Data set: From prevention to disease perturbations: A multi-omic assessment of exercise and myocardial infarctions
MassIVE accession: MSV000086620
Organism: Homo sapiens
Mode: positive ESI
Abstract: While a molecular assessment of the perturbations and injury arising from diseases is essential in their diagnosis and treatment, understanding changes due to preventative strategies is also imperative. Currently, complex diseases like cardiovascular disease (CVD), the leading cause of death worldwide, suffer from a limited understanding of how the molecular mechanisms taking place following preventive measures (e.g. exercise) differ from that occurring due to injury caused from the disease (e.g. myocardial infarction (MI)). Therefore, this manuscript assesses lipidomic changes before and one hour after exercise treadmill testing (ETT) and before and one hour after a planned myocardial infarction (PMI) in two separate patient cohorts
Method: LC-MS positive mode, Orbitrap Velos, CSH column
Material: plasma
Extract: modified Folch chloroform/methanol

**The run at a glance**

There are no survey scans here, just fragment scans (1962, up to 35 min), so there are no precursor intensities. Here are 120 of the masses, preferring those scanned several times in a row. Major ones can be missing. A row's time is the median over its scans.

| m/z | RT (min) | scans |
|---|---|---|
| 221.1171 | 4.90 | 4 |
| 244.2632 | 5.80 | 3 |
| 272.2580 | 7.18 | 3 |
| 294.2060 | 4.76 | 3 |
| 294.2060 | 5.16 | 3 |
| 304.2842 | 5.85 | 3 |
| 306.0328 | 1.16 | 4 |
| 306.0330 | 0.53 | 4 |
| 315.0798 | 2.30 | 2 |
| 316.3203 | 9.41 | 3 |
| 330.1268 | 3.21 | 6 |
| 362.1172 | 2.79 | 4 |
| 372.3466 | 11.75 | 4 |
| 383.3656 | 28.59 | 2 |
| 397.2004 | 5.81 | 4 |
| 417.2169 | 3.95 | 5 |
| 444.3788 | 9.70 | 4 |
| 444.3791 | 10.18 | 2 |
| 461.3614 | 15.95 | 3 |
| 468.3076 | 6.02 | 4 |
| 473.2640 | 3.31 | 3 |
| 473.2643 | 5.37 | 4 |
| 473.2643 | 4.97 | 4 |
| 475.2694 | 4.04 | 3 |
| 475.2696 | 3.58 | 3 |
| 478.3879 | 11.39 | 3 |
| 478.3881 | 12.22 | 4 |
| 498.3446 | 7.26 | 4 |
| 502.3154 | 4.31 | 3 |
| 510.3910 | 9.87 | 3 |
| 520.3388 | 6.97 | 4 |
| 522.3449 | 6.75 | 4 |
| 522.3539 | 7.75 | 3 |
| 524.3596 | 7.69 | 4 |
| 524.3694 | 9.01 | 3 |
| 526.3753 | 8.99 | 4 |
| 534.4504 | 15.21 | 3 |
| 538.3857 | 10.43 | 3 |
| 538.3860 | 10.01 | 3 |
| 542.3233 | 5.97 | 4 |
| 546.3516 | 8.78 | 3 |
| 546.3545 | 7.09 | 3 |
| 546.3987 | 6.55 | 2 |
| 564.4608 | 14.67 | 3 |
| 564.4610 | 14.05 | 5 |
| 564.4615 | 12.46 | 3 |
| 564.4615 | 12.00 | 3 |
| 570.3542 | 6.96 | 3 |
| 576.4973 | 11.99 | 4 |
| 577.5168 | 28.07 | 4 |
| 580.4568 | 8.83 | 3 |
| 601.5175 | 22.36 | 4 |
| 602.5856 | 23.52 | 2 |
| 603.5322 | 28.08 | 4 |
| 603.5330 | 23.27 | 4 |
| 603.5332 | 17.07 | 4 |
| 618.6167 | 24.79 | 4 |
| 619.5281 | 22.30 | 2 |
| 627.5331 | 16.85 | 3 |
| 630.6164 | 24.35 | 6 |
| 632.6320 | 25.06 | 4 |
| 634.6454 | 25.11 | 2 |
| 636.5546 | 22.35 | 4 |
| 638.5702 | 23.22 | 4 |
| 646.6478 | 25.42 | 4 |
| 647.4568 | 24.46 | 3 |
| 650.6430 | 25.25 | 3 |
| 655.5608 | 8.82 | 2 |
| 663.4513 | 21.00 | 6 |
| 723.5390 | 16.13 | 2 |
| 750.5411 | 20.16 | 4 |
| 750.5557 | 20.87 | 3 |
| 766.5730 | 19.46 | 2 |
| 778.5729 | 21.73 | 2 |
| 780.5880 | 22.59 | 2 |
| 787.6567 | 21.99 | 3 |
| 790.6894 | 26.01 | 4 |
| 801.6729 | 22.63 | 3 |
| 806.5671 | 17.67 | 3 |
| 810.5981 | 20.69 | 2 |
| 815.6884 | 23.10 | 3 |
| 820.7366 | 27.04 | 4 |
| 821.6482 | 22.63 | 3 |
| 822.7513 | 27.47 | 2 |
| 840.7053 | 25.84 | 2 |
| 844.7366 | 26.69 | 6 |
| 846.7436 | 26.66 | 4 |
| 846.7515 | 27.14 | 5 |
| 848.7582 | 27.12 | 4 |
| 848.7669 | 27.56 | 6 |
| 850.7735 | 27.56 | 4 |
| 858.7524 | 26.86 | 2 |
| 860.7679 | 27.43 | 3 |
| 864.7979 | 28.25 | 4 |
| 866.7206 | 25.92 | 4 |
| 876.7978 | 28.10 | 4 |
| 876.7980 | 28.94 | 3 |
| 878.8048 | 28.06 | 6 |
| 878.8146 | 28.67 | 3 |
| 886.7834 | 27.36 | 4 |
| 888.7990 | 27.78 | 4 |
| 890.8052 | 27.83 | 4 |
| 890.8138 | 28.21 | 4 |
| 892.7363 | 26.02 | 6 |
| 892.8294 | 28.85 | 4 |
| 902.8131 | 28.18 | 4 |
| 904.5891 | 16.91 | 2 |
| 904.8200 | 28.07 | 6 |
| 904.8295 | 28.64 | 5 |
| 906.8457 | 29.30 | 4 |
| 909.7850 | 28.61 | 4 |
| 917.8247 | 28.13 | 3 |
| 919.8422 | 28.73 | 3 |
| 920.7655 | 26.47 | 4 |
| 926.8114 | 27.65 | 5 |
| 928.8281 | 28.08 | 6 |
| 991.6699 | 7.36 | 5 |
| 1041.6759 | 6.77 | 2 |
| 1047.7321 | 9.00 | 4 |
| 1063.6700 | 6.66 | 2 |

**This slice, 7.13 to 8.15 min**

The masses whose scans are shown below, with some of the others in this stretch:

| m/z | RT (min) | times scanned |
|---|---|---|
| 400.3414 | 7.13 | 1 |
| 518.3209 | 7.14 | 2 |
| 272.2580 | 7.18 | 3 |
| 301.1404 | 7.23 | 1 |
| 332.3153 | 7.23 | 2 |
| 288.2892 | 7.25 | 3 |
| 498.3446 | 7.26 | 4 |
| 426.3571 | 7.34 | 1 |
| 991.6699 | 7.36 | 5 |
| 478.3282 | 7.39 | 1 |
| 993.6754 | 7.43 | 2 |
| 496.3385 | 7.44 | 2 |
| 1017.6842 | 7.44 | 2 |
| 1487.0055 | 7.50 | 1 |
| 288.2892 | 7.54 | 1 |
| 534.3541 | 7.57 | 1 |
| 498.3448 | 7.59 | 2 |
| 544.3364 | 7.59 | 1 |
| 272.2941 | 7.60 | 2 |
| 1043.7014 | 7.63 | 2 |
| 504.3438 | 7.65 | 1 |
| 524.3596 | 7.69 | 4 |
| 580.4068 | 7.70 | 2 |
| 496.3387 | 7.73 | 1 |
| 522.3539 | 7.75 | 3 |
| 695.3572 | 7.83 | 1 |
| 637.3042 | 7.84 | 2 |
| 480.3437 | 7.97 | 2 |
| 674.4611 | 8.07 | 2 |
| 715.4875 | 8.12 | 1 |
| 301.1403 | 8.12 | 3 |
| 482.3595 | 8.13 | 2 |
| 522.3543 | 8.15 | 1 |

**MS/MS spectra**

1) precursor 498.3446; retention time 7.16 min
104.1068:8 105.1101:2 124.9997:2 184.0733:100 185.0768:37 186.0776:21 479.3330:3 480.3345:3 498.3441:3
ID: Ion formula probably C24H51NO7P+. The selected precursor is its M+2 isotope peak.

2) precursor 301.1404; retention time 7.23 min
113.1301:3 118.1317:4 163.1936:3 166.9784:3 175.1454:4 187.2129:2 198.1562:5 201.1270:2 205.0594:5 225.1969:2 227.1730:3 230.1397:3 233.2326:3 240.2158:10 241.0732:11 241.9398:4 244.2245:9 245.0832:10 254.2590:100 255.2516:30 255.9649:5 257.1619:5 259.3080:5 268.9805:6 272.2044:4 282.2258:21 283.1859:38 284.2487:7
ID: Ion formula probably C16H22NaO4+. Much of the strong signal is not assigned to this ion.

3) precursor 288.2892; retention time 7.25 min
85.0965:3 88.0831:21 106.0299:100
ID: The ion is C17H38NO2+.

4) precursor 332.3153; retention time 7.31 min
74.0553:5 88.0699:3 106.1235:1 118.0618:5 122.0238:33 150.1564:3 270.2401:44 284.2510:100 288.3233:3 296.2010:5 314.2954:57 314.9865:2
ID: Ion formula probably C19H42NO3+. A better scan would help confirm this. Much of the strong signal is not assigned to this ion.

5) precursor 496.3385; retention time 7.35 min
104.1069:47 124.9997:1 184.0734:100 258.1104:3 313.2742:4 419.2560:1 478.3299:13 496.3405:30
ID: [M+H]+ of LPC 16:0, C24H50NO7P (rule-based lipid annotation). The spectrum gives chain length, not branching or attachment site.
Peak assignments:
104.1069 C5H14NO+
184.0734 C5H15NO4P+
313.2742 C19H37O3+
478.3299 C24H49NO6P+
496.3405 precursor

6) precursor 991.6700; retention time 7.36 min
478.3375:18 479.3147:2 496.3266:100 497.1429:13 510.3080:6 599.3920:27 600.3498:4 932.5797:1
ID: Appears at about the same time as scan 5, and together they fit one molecule, C24H50NO7P, as [M+H]+ there and [2M+H]+ here. The ion is then C48H101N2O14P2+.

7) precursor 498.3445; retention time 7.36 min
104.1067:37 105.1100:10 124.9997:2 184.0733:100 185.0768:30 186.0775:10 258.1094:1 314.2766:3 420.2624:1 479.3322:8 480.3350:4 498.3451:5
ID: The ion is C24H51NO7P+. Likely class: Glycerophospholipids. The selected precursor is its M+2 isotope peak.

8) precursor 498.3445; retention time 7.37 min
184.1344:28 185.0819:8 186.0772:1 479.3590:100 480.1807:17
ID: The ion is C24H51NO7P+. The selected precursor is its M+2 isotope peak.

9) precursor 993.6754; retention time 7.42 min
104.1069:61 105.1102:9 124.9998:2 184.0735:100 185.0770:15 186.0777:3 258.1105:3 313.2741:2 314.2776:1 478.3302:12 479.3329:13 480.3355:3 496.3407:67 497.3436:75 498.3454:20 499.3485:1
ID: Ion formula probably C48H101N2O14P2+. The selected precursor is its M+2 isotope peak.

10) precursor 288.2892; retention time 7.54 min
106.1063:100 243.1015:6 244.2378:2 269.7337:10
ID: The ion is C17H38NO2+.

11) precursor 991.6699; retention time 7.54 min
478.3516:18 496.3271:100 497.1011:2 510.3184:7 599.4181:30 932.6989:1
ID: Elutes with scan 5, and together they fit one molecule, C24H50NO7P, as [M+H]+ there and [2M+H]+ here. That would make the ion C48H101N2O14P2+.
Peak assignments:
478.3516 C28H48NO5+
510.3184 C24H49NO8P+
599.4181 C30H65O7P2+

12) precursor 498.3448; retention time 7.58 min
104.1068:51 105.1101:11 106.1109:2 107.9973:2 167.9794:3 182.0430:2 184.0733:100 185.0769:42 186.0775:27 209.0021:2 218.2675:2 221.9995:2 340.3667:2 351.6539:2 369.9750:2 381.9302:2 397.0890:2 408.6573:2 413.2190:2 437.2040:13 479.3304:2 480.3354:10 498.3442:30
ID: The ion is C24H51NO7P+. Likely class: Glycerophospholipids. The selected precursor is its M+2 isotope peak.

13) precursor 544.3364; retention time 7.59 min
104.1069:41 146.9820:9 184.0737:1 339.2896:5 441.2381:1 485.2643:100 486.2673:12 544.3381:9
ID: C26H52NO7P, seen as [M+Na]+: LPC 18:1. Class: lysophosphatidylcholine.
Peak assignments:
104.1069 C5H14NO+
146.9820 C2H5NaO4P+
339.2896 C21H39O3+
441.2381 C21H39NaO6P+
485.2643 C23H43NaO7P+
544.3381 precursor

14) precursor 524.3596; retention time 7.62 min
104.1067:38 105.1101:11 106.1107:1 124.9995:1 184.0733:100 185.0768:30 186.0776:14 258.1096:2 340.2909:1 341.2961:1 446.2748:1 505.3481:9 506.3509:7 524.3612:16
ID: Ion formula probably C26H53NO7P+. The selected precursor is its M+2 isotope peak.

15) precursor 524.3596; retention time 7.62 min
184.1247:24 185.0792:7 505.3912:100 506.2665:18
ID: Ion formula probably C26H53NO7P+. The selected precursor is its M+2 isotope peak.

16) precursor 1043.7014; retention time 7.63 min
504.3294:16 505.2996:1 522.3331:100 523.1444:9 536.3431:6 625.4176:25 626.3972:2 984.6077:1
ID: Comes out with scan 13, and together they fit one molecule, C26H52NO7P, as [M+Na]+ there and [2M+H]+ here. That would make the ion C52H105N2O14P2+.

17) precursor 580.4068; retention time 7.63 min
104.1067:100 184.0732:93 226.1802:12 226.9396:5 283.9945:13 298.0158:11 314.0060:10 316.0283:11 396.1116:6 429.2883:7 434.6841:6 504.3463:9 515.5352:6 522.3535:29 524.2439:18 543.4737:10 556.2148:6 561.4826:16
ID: Ion formula probably C28H59N3O7P+. A better scan would help confirm this.
Peak assignments:
104.1067 C5H14NO+
184.0732 C5H15NO4P+
226.1802 C13H24NO2+
504.3463 C26H51NO6P+
522.3535 C26H53NO7P+

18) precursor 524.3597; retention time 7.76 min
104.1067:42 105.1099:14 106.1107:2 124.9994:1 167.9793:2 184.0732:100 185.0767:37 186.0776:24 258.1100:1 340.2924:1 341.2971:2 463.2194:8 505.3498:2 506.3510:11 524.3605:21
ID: Ion formula probably C26H53NO7P+. The selected precursor is its M+2 isotope peak.

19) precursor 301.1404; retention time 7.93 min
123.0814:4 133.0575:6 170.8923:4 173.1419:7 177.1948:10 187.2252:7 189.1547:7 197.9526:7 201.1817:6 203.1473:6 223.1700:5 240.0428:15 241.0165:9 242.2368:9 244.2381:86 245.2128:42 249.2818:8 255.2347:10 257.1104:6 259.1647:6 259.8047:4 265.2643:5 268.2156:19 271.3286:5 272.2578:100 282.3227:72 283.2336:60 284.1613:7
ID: Ion formula probably C16H22NaO4+. This ion alone may not settle the call. Much of the strong signal is not assigned to this ion.

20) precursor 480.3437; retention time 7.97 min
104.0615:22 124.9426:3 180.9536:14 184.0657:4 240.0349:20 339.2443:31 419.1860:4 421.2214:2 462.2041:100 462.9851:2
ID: Ion formula probably C24H51NO6P+. A better scan would help confirm this. Much of the strong signal is not assigned to this ion.

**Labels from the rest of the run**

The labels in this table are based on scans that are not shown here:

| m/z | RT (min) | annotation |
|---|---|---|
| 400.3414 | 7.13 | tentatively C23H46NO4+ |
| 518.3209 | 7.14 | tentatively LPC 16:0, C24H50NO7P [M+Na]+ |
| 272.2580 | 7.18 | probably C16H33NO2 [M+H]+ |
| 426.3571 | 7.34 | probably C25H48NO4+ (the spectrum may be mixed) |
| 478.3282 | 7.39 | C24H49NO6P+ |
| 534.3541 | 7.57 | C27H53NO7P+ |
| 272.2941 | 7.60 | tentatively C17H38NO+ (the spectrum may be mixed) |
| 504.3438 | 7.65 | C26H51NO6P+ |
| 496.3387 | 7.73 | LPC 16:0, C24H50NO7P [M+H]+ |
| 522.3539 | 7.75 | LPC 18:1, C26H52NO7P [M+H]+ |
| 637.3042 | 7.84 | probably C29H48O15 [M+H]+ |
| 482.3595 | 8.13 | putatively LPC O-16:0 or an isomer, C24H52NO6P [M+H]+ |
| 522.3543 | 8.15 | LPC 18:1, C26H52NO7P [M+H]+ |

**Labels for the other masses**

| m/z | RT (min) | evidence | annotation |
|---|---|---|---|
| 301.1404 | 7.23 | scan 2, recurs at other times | tentatively C16H22NaO4+ (the spectrum may be mixed) (perhaps background, or a peak's tail) |
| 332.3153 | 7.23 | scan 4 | tentatively C19H42NO3+ (the spectrum may be mixed) |
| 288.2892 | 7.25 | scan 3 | probably C17H38NO2+ |
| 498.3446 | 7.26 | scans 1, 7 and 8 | perhaps an isotope peak of C24H51NO7P+ |
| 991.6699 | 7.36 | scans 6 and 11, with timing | probably [2M+H]+ of the molecule that gives 496.3385 (LPC 16:0) |
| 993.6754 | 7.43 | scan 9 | perhaps an isotope peak of C48H101N2O14P2+ |
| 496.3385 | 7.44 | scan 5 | LPC 16:0, C24H50NO7P [M+H]+ |
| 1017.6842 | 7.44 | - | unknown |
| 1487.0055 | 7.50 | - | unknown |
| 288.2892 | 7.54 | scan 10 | probably C17H38NO2+ |
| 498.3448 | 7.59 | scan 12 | perhaps an isotope peak of C24H51NO7P+ |
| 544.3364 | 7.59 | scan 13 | putatively LPC 18:1, C26H52NO7P [M+Na]+ |
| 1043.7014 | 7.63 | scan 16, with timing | probably [2M+H]+ of the molecule that gives 544.3364 (putatively LPC 18:1) |
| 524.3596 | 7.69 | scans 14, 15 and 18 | perhaps an isotope peak of C26H53NO7P+ |
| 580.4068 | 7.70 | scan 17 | tentatively C28H59N3O7P+ |
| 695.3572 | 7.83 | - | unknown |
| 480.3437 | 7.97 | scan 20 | tentatively C24H51NO6P+ (the spectrum may be mixed) |
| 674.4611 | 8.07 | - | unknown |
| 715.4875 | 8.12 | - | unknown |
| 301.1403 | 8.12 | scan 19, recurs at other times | tentatively C16H22NaO4+ (the spectrum may be mixed) (perhaps background, or a peak's tail) |

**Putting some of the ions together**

- At 7.44 min, 2 masses probably come from one molecule, LPC 16:0 (C24H50NO7P): 496.3385 [M+H]+ and 991.6699 [2M+H]+.
- At 7.59 min, 2 masses probably come from one molecule, putatively LPC 18:1 (C26H52NO7P): 544.3364 [M+Na]+ and 1043.7014 [2M+H]+.